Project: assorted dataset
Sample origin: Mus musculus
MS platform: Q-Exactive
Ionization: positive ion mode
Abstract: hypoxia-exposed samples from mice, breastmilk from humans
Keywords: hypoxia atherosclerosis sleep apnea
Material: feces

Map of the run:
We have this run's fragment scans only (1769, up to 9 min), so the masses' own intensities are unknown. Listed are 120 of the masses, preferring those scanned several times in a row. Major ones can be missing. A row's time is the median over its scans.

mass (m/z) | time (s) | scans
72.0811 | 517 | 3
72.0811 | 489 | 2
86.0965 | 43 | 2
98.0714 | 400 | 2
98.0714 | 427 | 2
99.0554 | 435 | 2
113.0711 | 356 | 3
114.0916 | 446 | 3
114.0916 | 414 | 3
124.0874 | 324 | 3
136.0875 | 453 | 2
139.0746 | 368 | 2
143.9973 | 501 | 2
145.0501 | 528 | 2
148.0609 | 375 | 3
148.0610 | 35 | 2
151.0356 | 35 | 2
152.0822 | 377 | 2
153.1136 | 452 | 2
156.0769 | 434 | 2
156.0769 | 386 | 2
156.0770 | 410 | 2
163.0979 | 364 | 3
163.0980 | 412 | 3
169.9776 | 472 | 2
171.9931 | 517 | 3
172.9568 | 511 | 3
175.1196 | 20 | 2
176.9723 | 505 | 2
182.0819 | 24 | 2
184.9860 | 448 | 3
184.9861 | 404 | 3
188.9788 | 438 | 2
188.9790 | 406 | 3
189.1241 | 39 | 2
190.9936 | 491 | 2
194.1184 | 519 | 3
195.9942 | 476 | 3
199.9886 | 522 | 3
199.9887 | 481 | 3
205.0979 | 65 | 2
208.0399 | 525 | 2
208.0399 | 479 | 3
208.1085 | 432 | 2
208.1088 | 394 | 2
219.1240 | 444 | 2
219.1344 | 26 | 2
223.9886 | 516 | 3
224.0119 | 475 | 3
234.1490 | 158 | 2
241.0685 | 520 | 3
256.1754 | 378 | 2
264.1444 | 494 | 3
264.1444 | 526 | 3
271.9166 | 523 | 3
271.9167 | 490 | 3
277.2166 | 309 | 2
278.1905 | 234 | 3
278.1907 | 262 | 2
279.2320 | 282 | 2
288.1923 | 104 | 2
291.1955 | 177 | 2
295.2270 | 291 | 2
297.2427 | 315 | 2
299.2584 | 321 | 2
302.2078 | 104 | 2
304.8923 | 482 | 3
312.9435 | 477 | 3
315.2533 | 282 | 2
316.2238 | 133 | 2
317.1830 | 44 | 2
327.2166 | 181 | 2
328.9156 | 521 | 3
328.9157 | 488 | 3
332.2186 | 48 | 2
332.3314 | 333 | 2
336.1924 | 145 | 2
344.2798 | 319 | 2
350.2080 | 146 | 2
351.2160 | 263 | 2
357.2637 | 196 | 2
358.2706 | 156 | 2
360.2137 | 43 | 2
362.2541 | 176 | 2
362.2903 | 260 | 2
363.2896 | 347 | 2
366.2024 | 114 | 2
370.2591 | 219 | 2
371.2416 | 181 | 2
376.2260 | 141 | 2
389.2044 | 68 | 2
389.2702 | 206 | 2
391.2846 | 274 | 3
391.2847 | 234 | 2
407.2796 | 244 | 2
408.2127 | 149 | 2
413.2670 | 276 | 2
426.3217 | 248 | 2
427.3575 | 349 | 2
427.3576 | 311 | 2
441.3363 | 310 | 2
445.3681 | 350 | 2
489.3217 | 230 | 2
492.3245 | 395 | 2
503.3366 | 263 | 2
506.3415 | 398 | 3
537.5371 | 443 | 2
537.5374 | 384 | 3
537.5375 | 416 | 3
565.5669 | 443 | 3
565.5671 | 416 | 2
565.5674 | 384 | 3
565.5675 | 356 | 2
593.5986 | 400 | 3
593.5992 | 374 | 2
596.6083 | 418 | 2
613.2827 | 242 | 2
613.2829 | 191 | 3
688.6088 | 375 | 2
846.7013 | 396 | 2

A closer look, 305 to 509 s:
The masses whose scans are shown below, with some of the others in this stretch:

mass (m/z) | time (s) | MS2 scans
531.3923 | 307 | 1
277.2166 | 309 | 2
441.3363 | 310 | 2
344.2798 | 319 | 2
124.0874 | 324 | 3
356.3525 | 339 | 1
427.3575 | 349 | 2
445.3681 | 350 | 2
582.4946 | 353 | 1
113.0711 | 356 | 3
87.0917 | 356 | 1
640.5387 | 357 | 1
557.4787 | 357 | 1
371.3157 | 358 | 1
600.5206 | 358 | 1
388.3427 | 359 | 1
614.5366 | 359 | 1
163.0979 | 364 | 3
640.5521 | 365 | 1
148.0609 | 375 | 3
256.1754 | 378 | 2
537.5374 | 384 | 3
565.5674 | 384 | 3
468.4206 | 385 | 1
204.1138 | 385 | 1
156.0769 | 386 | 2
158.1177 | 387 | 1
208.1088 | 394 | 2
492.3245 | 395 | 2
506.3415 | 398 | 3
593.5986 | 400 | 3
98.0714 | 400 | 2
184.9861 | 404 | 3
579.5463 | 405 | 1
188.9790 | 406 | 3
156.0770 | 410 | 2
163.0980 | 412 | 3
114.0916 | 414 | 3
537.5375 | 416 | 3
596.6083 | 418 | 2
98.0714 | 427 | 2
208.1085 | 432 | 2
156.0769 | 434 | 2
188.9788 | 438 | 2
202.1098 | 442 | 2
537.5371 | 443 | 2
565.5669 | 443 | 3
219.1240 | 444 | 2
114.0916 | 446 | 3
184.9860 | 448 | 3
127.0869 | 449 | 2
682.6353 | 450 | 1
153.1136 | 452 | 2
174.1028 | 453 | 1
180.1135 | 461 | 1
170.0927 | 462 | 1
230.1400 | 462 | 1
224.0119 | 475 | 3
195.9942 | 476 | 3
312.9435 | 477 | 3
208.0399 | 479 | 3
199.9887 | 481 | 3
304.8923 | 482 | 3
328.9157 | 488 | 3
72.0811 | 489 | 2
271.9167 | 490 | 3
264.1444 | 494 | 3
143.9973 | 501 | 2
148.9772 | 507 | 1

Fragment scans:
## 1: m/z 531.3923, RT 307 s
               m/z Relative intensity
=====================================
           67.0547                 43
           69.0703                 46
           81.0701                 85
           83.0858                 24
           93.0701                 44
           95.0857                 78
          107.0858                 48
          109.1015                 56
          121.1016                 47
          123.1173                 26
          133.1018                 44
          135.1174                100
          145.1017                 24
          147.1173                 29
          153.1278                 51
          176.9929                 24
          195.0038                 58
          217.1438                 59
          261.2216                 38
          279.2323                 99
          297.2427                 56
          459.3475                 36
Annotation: Likely formula C29H54O8 ([M+H]+, ion C29H55O8+).
Peak formulas, by exact mass:
- m/z 459.3475 C29H47O4+
- m/z 297.2427 C18H33O3+
- m/z 279.2323 C18H31O2+
- m/z 261.2216 C18H29O+
- m/z 217.1438 C11H21O4+
- m/z 153.1278 C10H17O+
- m/z 147.1173 C11H15+
- m/z 145.1017 C11H13+
- m/z 135.1174 C10H15+
- m/z 133.1018 C10H13+
- m/z 123.1173 C9H15+
- m/z 109.1015 C8H13+
- m/z 107.0858 C8H11+
- m/z 95.0857 C7H11+
- m/z 93.0701 C7H9+
- m/z 83.0858 C6H11+
- m/z 81.0701 C6H9+
- m/z 69.0703 C5H9+
- m/z 67.0547 C5H7+

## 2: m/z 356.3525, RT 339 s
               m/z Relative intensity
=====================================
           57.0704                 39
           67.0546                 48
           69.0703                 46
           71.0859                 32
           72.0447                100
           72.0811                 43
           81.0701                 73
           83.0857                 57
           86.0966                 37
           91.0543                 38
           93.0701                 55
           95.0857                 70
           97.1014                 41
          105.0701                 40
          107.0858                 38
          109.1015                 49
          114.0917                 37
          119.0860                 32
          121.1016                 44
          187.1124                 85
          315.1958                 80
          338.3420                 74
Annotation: Ion formula probably C22H46NO2+.
Peak formulas, by exact mass:
- m/z 338.3420 C22H44NO+ (H2O lost)
- m/z 119.0860 C9H11+
- m/z 114.0917 C6H12NO+
- m/z 109.1015 C8H13+
- m/z 107.0858 C8H11+
- m/z 105.0701 C8H9+
- m/z 97.1014 C7H13+
- m/z 95.0857 C7H11+
- m/z 93.0701 C7H9+
- m/z 91.0543 C7H7+
- m/z 86.0966 C5H12N+
- m/z 83.0857 C6H11+
- m/z 81.0701 C6H9+
- m/z 72.0811 C4H10N+
- m/z 72.0447 C3H6NO+
- m/z 71.0859 C5H11+
- m/z 69.0703 C5H9+
- m/z 67.0546 C5H7+
- m/z 57.0704 C4H9+

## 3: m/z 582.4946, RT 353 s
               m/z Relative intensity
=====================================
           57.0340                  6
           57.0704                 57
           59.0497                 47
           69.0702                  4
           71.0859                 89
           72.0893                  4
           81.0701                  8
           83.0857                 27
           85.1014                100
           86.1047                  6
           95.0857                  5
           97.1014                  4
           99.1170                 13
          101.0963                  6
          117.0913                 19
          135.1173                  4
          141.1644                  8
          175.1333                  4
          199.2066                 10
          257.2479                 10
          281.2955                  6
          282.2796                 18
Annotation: Likely formula C31H64O8 ([M+NH4]+, ion C31H68NO8+). Likely class: Organooxygen compounds.
Chance of each structure for C31H64O8 [M+NH4]+:
- CCCCCCCCCCOCC(C)OCC(C)OCC(C)OCC(C)OCC(C)OCC(C)OCC(C)O (in silico), p=0.11
- CCCCCCCCCCCCOCC(C)OCC(C)OCC(C)OCC(C)OCC(C)OCCOCCO, p=0.06
- CCCCCCCCCCCCCOCC(C)OCC(C)OCC(C)OCC(C)OCCOCCOCCO, p=0.05
- not listed, p=0.78
Peak formulas, by exact mass:
- m/z 282.2796 C18H36NO+
- m/z 257.2479 C16H33O2+
- m/z 199.2066 C13H27O+
- m/z 141.1644 C10H21+
- m/z 117.0913 C6H13O2+
- m/z 101.0963 C6H13O+
- m/z 99.1170 C7H15+
- m/z 97.1014 C7H13+
- m/z 95.0857 C7H11+
- m/z 85.1014 C6H13+
- m/z 83.0857 C6H11+
- m/z 81.0701 C6H9+
- m/z 71.0859 C5H11+
- m/z 69.0702 C5H9+
- m/z 59.0497 C3H7O+
- m/z 57.0704 C4H9+
- m/z 57.0340 C3H5O+

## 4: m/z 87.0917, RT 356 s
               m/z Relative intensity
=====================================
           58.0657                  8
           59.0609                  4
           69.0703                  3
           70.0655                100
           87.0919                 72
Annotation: Tentatively Piperazine, C1CNCCN1 (C4H10N2, [M+H]+).
Chance of each structure for C4H10N2 [M+H]+:
- Piperazine, C1CNCCN1, p=0.70
- pyrrolidin-3-amine, NC1CCNC1, p=0.04
- not listed, p=0.26
Peak formulas, by exact mass:
- m/z 87.0919 precursor
- m/z 70.0655 C4H8N+ (NH3 lost)
- m/z 58.0657 C3H8N+ (CH3N lost)

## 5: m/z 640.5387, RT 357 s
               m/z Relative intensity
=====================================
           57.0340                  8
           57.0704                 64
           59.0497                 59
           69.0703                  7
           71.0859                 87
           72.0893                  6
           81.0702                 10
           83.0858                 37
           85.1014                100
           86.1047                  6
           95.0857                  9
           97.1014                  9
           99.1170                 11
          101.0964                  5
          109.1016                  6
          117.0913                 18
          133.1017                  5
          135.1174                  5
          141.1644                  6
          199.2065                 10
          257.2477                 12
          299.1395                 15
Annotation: [M+NH4]+ of C34H70O9; a weak lead is CCCCCCCCCCCCOCC(C)OCC(C)OCC(C)OCC(C)OCC(C)OCC(C)OCCOCCO or something close to it. Likely class: Organooxygen compounds.
Chance of each structure for C34H70O9 [M+NH4]+:
- CCCCCCCCCCCCOCC(C)OCC(C)OCC(C)OCC(C)OCC(C)OCC(C)OCCOCCO, p=0.14
- CCCCCCCCCCOCC(C)OCC(C)OCC(C)OCC(C)OCC(C)OCC(C)OCC(C)OCC(C)O (in silico), p=0.05
- CCCCCCCCCCCCCOCC(C)OCC(C)OCC(C)OCC(C)OCC(C)OCCOCCOCCO, p=0.04
- not listed, p=0.77
Peak formulas, by exact mass:
- m/z 257.2477 C16H33O2+
- m/z 199.2065 C13H27O+
- m/z 141.1644 C10H21+
- m/z 135.1174 C10H15+
- m/z 133.1017 C10H13+
- m/z 117.0913 C6H13O2+
- m/z 109.1016 C8H13+
- m/z 101.0964 C6H13O+
- m/z 99.1170 C7H15+
- m/z 97.1014 C7H13+
- m/z 95.0857 C7H11+
- m/z 85.1014 C6H13+
- m/z 83.0858 C6H11+
- m/z 81.0702 C6H9+
- m/z 71.0859 C5H11+
- m/z 69.0703 C5H9+
- m/z 59.0497 C3H7O+
- m/z 57.0704 C4H9+
- m/z 57.0340 C3H5O+

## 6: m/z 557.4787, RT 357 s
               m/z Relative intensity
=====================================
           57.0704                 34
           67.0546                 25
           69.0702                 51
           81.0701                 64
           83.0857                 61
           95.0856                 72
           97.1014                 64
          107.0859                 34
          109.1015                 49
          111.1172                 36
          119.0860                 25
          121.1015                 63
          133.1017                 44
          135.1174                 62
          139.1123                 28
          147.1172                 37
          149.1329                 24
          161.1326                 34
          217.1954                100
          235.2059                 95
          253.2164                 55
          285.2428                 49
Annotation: Level 4: C33H64O6 | [M+H]+.
Peak formulas, by exact mass:
- m/z 285.2428 C17H33O3+
- m/z 253.2164 C16H29O2+
- m/z 235.2059 C16H27O+
- m/z 217.1954 C16H25+
- m/z 161.1326 C12H17+
- m/z 149.1329 C11H17+
- m/z 147.1172 C11H15+
- m/z 139.1123 C9H15O+
- m/z 135.1174 C10H15+
- m/z 133.1017 C10H13+
- m/z 119.0860 C9H11+
- m/z 111.1172 C8H15+
- m/z 109.1015 C8H13+
- m/z 107.0859 C8H11+
- m/z 97.1014 C7H13+
- m/z 95.0856 C7H11+
- m/z 83.0857 C6H11+
- m/z 81.0701 C6H9+
- m/z 69.0702 C5H9+
- m/z 67.0546 C5H7+
- m/z 57.0704 C4H9+

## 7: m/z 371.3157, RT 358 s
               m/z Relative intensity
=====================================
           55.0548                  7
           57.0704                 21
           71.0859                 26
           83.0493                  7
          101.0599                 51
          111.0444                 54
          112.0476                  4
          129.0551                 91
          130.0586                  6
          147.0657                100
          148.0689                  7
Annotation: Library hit: Di(2-ethylhexyl) adipate; C22H42O4; [M+H]+; CCCCC(CC)COC(=O)CCCCC(=O)OCC(CC)CCCC. Belongs to Fatty Acyls.
Peak formulas, by exact mass:
- m/z 147.0657 C6H11O4+
- m/z 129.0551 C6H9O3+
- m/z 111.0444 C6H7O2+
- m/z 101.0599 C5H9O2+
- m/z 83.0493 C5H7O+
- m/z 71.0859 C5H11+
- m/z 57.0704 C4H9+
- m/z 55.0548 C4H7+

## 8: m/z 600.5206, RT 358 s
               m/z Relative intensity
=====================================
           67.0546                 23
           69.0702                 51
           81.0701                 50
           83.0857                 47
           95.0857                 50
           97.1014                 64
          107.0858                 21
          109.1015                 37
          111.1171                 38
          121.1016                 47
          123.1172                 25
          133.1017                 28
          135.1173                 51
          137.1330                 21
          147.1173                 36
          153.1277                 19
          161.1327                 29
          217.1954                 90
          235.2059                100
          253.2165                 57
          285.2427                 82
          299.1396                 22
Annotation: Likely formula C35H66O6 ([M+NH4]+, ion C35H70NO6+).
Peak formulas, by exact mass:
- m/z 285.2427 C17H33O3+
- m/z 253.2165 C16H29O2+
- m/z 235.2059 C16H27O+
- m/z 217.1954 C16H25+
- m/z 161.1327 C12H17+
- m/z 153.1277 C10H17O+
- m/z 147.1173 C11H15+
- m/z 137.1330 C10H17+
- m/z 135.1173 C10H15+
- m/z 133.1017 C10H13+
- m/z 123.1172 C9H15+
- m/z 111.1171 C8H15+
- m/z 109.1015 C8H13+
- m/z 107.0858 C8H11+
- m/z 97.1014 C7H13+
- m/z 95.0857 C7H11+
- m/z 83.0857 C6H11+
- m/z 81.0701 C6H9+
- m/z 69.0702 C5H9+
- m/z 67.0546 C5H7+

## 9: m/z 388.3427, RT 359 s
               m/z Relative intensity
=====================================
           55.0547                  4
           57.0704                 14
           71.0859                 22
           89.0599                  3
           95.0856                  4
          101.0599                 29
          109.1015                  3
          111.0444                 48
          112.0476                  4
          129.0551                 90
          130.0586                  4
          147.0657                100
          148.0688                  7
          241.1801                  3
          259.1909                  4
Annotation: Elutes with scan 7, and together they fit one molecule, C22H42O4, as [M+H]+ there and [M+NH4]+ here. Di(2-ethylhexyl) adipate, CCCCC(CC)COC(=O)CCCCC(=O)OCC(CC)CCCC; C22H42O4, [M+NH4]+. No standard was run. Likely class: Fatty Acyls.
Chance of each structure for C22H42O4 [M+NH4]+:
- Di(2-ethylhexyl) adipate, CCCCC(CC)COC(=O)CCCCC(=O)OCC(CC)CCCC, p=0.93
- not listed, p=0.07
Peak formulas, by exact mass:
- m/z 147.0657 C6H11O4+
- m/z 129.0551 C6H9O3+
- m/z 111.0444 C6H7O2+
- m/z 101.0599 C5H9O2+
- m/z 71.0859 C5H11+
- m/z 57.0704 C4H9+

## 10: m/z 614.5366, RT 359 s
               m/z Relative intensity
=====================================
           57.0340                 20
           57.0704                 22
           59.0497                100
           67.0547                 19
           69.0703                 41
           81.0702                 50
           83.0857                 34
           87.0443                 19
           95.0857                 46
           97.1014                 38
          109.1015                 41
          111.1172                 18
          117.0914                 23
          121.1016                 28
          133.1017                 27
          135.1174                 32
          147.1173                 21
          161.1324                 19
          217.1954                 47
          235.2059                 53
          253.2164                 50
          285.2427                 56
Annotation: Likely formula C36H68O6 ([M+NH4]+, ion C36H72NO6+).
Peak formulas, by exact mass:
- m/z 285.2427 C17H33O3+
- m/z 253.2164 C16H29O2+
- m/z 235.2059 C16H27O+
- m/z 217.1954 C16H25+
- m/z 161.1324 C12H17+
- m/z 147.1173 C11H15+
- m/z 135.1174 C10H15+
- m/z 133.1017 C10H13+
- m/z 117.0914 C6H13O2+
- m/z 111.1172 C8H15+
- m/z 109.1015 C8H13+
- m/z 97.1014 C7H13+
- m/z 95.0857 C7H11+
- m/z 87.0443 C4H7O2+
- m/z 83.0857 C6H11+
- m/z 81.0702 C6H9+
- m/z 69.0703 C5H9+
- m/z 67.0547 C5H7+
- m/z 59.0497 C3H7O+
- m/z 57.0704 C4H9+
- m/z 57.0340 C3H5O+

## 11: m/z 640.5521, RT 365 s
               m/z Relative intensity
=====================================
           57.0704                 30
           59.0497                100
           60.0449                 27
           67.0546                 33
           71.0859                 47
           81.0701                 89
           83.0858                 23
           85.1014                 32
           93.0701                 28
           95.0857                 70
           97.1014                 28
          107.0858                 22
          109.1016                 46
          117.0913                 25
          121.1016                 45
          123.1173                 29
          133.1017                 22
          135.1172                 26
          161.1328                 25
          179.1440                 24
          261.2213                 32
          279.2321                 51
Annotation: Precursor ion composition C38H74NO6+; no structure assigned.
Peak formulas, by exact mass:
- m/z 279.2321 C18H31O2+
- m/z 261.2213 C18H29O+
- m/z 179.1440 C12H19O+
- m/z 161.1328 C12H17+
- m/z 135.1172 C10H15+
- m/z 133.1017 C10H13+
- m/z 123.1173 C9H15+
- m/z 117.0913 C6H13O2+
- m/z 109.1016 C8H13+
- m/z 107.0858 C8H11+
- m/z 97.1014 C7H13+
- m/z 95.0857 C7H11+
- m/z 93.0701 C7H9+
- m/z 85.1014 C6H13+
- m/z 83.0858 C6H11+
- m/z 81.0701 C6H9+
- m/z 71.0859 C5H11+
- m/z 67.0546 C5H7+
- m/z 59.0497 C3H7O+
- m/z 57.0704 C4H9+

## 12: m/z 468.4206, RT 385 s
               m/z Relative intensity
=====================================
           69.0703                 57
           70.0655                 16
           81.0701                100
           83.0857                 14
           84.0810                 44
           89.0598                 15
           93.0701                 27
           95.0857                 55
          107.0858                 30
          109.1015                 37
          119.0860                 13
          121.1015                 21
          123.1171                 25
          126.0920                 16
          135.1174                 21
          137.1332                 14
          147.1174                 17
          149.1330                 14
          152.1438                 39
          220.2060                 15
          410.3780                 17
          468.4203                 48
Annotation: Likely formula C32H53NO ([M+H]+, ion C32H54NO+). Likely class: Prenol lipids.
Peak formulas, by exact mass:
- m/z 468.4203 precursor
- m/z 410.3780 C29H48N+ (C3H6O lost)
- m/z 220.2060 C15H26N+
- m/z 152.1438 C10H18N+
- m/z 149.1330 C11H17+
- m/z 147.1174 C11H15+
- m/z 137.1332 C10H17+
- m/z 135.1174 C10H15+
- m/z 126.0920 C7H12NO+
- m/z 123.1171 C9H15+
- m/z 119.0860 C9H11+
- m/z 109.1015 C8H13+
- m/z 107.0858 C8H11+
- m/z 95.0857 C7H11+
- m/z 93.0701 C7H9+
- m/z 84.0810 C5H10N+
- m/z 83.0857 C6H11+
- m/z 81.0701 C6H9+
- m/z 70.0655 C4H8N+
- m/z 69.0703 C5H9+

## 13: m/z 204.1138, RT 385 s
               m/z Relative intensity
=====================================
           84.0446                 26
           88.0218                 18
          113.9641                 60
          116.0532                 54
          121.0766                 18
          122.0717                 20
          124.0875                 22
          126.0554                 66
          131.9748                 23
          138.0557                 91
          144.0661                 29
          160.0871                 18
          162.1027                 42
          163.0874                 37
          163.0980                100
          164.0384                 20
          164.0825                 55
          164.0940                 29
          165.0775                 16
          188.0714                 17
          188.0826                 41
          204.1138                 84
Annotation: Ion formula probably C11H14N3O+. The call may need more than this one scan.

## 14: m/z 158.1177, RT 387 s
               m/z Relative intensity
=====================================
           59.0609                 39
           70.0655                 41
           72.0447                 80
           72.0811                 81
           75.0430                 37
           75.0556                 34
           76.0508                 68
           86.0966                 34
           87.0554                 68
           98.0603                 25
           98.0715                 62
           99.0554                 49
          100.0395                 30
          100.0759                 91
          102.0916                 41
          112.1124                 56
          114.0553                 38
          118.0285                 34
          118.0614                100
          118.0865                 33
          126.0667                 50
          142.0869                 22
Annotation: Likely formula C8H15NO2 ([M+H]+, ion C8H16NO2+).
Peak formulas, by exact mass:
- m/z 142.0869 C7H12NO2+ (CH4 lost)
- m/z 118.0865 C5H12NO2+ (C3H4 lost)
- m/z 114.0553 C5H8NO2+ (C3H8 lost)
- m/z 112.1124 C7H14N+ (CH2O2 lost)
- m/z 102.0916 C5H12NO+ (C3H4O lost)
- m/z 100.0759 C5H10NO+ (C3H6O lost)
- m/z 100.0395 C4H6NO2+ (C4H10 lost)
- m/z 98.0603 C5H8NO+ (C3H8O lost)
- m/z 86.0966 C5H12N+ (C3H4O2 lost)
- m/z 72.0811 C4H10N+ (C4H6O2 lost)
- m/z 72.0447 C3H6NO+ (C5H10O lost)
- m/z 70.0655 C4H8N+ (C4H8O2 lost)

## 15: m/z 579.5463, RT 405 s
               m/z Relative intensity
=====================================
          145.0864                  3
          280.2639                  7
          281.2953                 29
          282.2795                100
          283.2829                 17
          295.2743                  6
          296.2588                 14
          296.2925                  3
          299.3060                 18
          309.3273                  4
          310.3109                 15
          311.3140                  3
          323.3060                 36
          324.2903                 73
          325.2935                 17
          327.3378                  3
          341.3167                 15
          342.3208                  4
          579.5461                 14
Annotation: Likely formula C36H70N2O3 ([M+H]+, ion C36H71N2O3+).
Chance of each structure for C36H70N2O3 [M+H]+:
- CCCCCCCCCCCCCCCC(=O)NCCN(C(C)=O)C(=O)CCCCCCCCCCCCCCC (in silico), p=0.13
- CCCCCCCCCCCCCCCC(=O)N(CCNC(C)=O)C(=O)CCCCCCCCCCCCCCC (in silico), p=0.03
- not listed, p=0.84
Peak formulas, by exact mass:
- m/z 579.5461 precursor
- m/z 341.3167 C20H41N2O2+
- m/z 324.2903 C20H38NO2+
- m/z 323.3060 C20H39N2O+
- m/z 310.3109 C20H40NO+
- m/z 309.3273 C20H41N2+
- m/z 299.3060 C18H39N2O+
- m/z 296.2588 C18H34NO2+
- m/z 295.2743 C18H35N2O+
- m/z 282.2795 C18H36NO+
- m/z 281.2953 C18H37N2+
- m/z 280.2639 C18H34NO+

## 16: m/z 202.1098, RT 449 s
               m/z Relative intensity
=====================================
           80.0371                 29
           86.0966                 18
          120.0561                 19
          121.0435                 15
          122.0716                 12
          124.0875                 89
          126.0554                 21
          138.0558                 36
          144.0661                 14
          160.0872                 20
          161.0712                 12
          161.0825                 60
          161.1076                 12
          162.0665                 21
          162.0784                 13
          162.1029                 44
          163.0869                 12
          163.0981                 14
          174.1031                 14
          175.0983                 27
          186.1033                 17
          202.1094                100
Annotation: Ion formula probably C10H12N5+. The call may need more than this one scan.
Peak formulas, by exact mass:
- m/z 202.1094 precursor
- m/z 175.0983 C9H11N4+ (HCN lost)
- m/z 163.0981 C8H11N4+ (C2HN lost)
- m/z 162.1029 C9H12N3+ (CN2 lost)
- m/z 162.0784 C7H8N5+ (C3H4 lost)
- m/z 161.0825 C8H9N4+ (C2H3N lost)
- m/z 160.0872 C9H10N3+ (CH2N2 lost)
- m/z 124.0875 C6H10N3+ (C4H2N2 lost)
- m/z 122.0716 C6H8N3+ (C4H4N2 lost)
- m/z 120.0561 C6H6N3+ (C4H6N2 lost)
- m/z 80.0371 C4H4N2+•

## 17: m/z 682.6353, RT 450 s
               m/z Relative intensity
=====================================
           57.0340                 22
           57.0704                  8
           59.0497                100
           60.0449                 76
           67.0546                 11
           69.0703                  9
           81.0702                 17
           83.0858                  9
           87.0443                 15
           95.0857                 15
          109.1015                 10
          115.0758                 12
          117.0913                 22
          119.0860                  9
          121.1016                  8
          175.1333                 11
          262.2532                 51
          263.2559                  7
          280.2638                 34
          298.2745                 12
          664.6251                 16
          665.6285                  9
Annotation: Likely formula C42H83NO5 ([M+H]+, ion C42H84NO5+).
Peak formulas, by exact mass:
- m/z 664.6251 C42H82NO4+ (H2O lost)
- m/z 298.2745 C18H36NO2+
- m/z 280.2638 C18H34NO+
- m/z 262.2532 C18H32N+
- m/z 175.1333 C9H19O3+
- m/z 119.0860 C9H11+
- m/z 117.0913 C6H13O2+
- m/z 115.0758 C6H11O2+
- m/z 109.1015 C8H13+
- m/z 95.0857 C7H11+
- m/z 87.0443 C4H7O2+
- m/z 83.0858 C6H11+
- m/z 81.0702 C6H9+
- m/z 69.0703 C5H9+
- m/z 67.0546 C5H7+
- m/z 60.0449 C2H6NO+
- m/z 59.0497 C3H7O+
- m/z 57.0704 C4H9+
- m/z 57.0340 C3H5O+

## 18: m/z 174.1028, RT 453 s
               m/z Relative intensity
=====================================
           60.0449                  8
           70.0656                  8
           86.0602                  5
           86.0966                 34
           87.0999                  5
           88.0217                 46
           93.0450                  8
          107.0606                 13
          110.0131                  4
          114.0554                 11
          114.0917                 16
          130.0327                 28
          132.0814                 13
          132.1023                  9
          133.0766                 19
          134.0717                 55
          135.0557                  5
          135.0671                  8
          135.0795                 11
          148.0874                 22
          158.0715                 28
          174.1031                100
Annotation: Ion formula probably C10H12N3+. The call may need more than this one scan.
Peak formulas, by exact mass:
- m/z 174.1031 precursor
- m/z 158.0715 C9H8N3+ (CH4 lost)
- m/z 148.0874 C8H10N3+ (C2H2 lost)
- m/z 135.0795 C7H9N3+•
- m/z 134.0717 C7H8N3+ (C3H4 lost)
- m/z 133.0766 C8H9N2+ (C2H3N lost)
- m/z 132.0814 C9H10N+ (CH2N2 lost)
- m/z 107.0606 C6H7N2+ (C4H5N lost)
- m/z 93.0450 C5H5N2+ (C5H7N lost)
- m/z 70.0656 C4H8N+

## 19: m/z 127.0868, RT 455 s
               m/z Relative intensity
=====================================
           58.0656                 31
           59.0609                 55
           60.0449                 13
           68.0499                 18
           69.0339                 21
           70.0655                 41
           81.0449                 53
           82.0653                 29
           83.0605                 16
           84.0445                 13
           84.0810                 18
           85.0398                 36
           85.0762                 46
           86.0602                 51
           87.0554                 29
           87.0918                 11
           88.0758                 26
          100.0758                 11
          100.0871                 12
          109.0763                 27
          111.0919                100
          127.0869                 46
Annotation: Composition C6H11N2O+; not identified further.
Peak formulas, by exact mass:
- m/z 127.0869 precursor
- m/z 109.0763 C6H9N2+ (H2O lost)
- m/z 100.0758 C5H10NO+ (HCN lost)
- m/z 88.0758 C4H10NO+ (C2HN lost)
- m/z 87.0554 C3H7N2O+ (C3H4 lost)
- m/z 86.0602 C4H8NO+ (C2H3N lost)
- m/z 85.0762 C4H9N2+ (C2H2O lost)
- m/z 85.0398 C3H5N2O+ (C3H6 lost)
- m/z 84.0810 C5H10N+ (HNCO lost)
- m/z 84.0445 C4H6NO+ (C2H5N lost)
- m/z 83.0605 C4H7N2+ (C2H4O lost)
- m/z 82.0653 C5H8N+ (CH3NO lost)
- m/z 81.0449 C4H5N2+ (C2H6O lost)
- m/z 70.0655 C4H8N+ (C2H3NO lost)
- m/z 69.0339 C4H5O+ (C2H6N2 lost)
- m/z 68.0499 C4H6N+ (C2H5NO lost)
- m/z 60.0449 C2H6NO+ (C4H5N lost)
- m/z 59.0609 C2H7N2+ (C4H4O lost)
- m/z 58.0656 C3H8N+ (C3H3NO lost)

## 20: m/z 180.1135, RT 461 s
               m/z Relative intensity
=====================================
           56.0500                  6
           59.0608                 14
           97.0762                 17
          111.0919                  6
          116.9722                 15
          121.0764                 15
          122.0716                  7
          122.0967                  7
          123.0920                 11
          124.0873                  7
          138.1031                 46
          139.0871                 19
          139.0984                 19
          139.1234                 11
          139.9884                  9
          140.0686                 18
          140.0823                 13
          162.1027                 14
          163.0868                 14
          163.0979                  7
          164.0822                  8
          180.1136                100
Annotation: Composition C9H14N3O+; not identified further.
Peak formulas, by exact mass:
- m/z 180.1136 precursor
- m/z 164.0822 C8H10N3O+ (CH4 lost)
- m/z 163.0868 C9H11N2O+ (NH3 lost)
- m/z 162.1027 C9H12N3+ (H2O lost)
- m/z 140.0823 C6H10N3O+ (C3H4 lost)
- m/z 139.0871 C7H11N2O+ (C2H3N lost)
- m/z 138.1031 C7H12N3+ (C2H2O lost)
- m/z 124.0873 C6H10N3+ (C3H4O lost)
- m/z 123.0920 C7H11N2+ (C2H3NO lost)
- m/z 122.0967 C8H12N+ (CH2N2O lost)
- m/z 122.0716 C6H8N3+ (C3H6O lost)
- m/z 121.0764 C7H9N2+ (C2H5NO lost)
- m/z 111.0919 C6H11N2+ (C3H3NO lost)
- m/z 97.0762 C5H9N2+ (C4H5NO lost)
- m/z 59.0608 C2H7N2+
- m/z 56.0500 C3H6N+

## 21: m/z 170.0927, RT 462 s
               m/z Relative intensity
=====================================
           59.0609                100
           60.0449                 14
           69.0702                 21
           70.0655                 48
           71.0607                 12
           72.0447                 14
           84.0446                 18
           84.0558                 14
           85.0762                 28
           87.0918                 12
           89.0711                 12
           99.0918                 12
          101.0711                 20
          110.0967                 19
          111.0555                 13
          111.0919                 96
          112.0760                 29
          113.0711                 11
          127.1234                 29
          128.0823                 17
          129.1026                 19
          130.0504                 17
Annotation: Likely formula C7H11N3O2 ([M+H]+, ion C7H12N3O2+).
Peak formulas, by exact mass:
- m/z 128.0823 C5H10N3O+ (C2H2O lost)
- m/z 113.0711 C5H9N2O+ (C2H3NO lost)
- m/z 112.0760 C6H10NO+ (CH2N2O lost)
- m/z 111.0919 C6H11N2+ (CHNO2 lost)
- m/z 111.0555 C5H7N2O+ (C2H5NO lost)
- m/z 101.0711 C4H9N2O+ (C3H3NO lost)
- m/z 99.0918 C5H11N2+ (C2HNO2 lost)
- m/z 89.0711 C3H9N2O+ (C4H3NO lost)
- m/z 87.0918 C4H11N2+ (C3HNO2 lost)
- m/z 85.0762 C4H9N2+ (C3H3NO2 lost)
- m/z 84.0558 C3H6N3+ (C4H6O2 lost)
- m/z 84.0446 C4H6NO+ (C3H6N2O lost)
- m/z 72.0447 C3H6NO+ (C4H6N2O lost)
- m/z 71.0607 C3H7N2+ (C4H5NO2 lost)
- m/z 70.0655 C4H8N+
- m/z 69.0702 C5H9+
- m/z 60.0449 C2H6NO+
- m/z 59.0609 C2H7N2+

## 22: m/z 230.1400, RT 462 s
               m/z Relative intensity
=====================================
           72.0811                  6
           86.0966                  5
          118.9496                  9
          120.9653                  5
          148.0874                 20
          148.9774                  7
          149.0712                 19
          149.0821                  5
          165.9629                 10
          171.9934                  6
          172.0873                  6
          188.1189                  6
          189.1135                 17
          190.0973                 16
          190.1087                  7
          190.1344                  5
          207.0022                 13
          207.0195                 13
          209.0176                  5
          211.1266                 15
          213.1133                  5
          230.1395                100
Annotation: Composition C12H16N5+; not identified further. Another ion of the same compound would help confirm this.

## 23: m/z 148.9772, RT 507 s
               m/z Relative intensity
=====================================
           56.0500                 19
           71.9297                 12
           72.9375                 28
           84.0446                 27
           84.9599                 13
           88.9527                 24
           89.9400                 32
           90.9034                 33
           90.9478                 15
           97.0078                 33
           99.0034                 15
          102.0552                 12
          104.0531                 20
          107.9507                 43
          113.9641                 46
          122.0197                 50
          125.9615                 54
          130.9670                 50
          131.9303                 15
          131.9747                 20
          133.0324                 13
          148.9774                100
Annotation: Likely inorganic or metal-containing ion.

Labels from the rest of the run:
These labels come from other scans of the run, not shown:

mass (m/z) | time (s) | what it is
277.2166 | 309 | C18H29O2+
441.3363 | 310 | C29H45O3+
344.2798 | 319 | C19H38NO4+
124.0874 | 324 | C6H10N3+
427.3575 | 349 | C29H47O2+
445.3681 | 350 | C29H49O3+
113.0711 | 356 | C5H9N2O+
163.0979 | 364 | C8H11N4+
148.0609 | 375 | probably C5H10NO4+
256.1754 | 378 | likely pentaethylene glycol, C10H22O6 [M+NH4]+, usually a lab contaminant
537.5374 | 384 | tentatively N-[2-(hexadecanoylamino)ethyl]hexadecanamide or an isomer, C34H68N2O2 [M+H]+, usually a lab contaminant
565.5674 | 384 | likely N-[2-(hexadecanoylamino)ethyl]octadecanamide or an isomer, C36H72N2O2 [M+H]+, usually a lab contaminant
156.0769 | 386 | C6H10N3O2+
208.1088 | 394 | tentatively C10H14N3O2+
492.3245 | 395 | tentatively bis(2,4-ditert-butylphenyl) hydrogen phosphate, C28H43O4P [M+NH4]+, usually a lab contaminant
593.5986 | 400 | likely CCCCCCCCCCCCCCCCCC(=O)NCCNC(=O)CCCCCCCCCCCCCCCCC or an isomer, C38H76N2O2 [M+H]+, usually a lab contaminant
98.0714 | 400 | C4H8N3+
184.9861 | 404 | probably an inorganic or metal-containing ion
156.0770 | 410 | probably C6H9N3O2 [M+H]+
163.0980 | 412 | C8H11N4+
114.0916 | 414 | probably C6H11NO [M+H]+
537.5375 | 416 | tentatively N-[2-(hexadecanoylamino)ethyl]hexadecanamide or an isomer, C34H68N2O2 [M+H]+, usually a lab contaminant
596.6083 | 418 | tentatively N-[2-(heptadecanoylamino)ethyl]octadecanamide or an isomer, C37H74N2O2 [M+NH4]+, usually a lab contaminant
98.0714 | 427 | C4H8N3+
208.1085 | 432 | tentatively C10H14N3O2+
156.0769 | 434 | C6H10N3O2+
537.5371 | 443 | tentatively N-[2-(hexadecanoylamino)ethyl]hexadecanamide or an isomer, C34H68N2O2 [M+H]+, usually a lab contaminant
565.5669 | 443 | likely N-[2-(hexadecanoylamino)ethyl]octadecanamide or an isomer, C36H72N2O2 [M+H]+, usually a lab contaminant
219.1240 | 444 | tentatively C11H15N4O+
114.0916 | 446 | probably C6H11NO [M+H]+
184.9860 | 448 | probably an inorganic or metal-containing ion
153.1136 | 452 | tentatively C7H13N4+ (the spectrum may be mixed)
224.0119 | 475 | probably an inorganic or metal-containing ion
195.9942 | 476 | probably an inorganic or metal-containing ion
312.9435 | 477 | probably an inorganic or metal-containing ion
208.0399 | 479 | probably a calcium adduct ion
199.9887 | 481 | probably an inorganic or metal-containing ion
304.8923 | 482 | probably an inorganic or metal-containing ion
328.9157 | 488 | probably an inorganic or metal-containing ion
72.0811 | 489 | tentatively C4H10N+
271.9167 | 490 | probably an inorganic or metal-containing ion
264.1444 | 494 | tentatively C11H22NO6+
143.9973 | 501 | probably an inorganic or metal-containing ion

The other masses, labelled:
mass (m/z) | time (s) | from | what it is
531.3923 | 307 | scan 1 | probably C29H54O8 [M+H]+
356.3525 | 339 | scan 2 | tentatively C22H46NO2+
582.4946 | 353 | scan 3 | probably C31H64O8 [M+NH4]+
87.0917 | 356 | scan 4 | tentatively Piperazine, C4H10N2 [M+H]+
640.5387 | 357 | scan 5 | tentatively CCCCCCCCCCCCOCC(C)OCC(C)OCC(C)OCC(C)OCC(C)OCC(C)OCCOCCO or an isomer, C34H70O9 [M+NH4]+, usually a lab contaminant
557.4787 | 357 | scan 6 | probably C33H64O6 [M+H]+
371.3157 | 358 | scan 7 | putatively Di(2-ethylhexyl) adipate, C22H42O4 [M+H]+, usually a lab contaminant
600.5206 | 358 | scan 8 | probably C35H66O6 [M+NH4]+
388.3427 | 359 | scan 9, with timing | probably [M+NH4]+ of the molecule that gives 371.3157 (putatively Di(2-ethylhexyl) adipate), usually a lab contaminant
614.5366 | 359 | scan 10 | probably C36H68O6 [M+NH4]+
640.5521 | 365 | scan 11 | C38H74NO6+
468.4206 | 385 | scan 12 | probably C32H53NO [M+H]+
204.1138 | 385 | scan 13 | tentatively C11H14N3O+
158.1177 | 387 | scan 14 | probably C8H15NO2 [M+H]+
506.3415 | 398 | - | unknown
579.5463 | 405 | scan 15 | probably C36H70N2O3 [M+H]+
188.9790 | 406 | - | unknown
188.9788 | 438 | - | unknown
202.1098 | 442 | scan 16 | tentatively C10H12N5+
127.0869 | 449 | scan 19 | C6H11N2O+
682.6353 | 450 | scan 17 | probably C42H83NO5 [M+H]+
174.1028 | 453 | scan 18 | tentatively C10H12N3+
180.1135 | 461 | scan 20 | C9H14N3O+
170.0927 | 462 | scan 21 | probably C7H11N3O2 [M+H]+
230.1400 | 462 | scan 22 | probably C12H16N5+
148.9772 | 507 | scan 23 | probably an inorganic or metal-containing ion

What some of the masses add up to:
- At 358 s, 2 masses probably come from one molecule, putatively Di(2-ethylhexyl) adipate (C22H42O4), usually a lab contaminant: 371.3157 [M+H]+ and 388.3427 [M+NH4]+.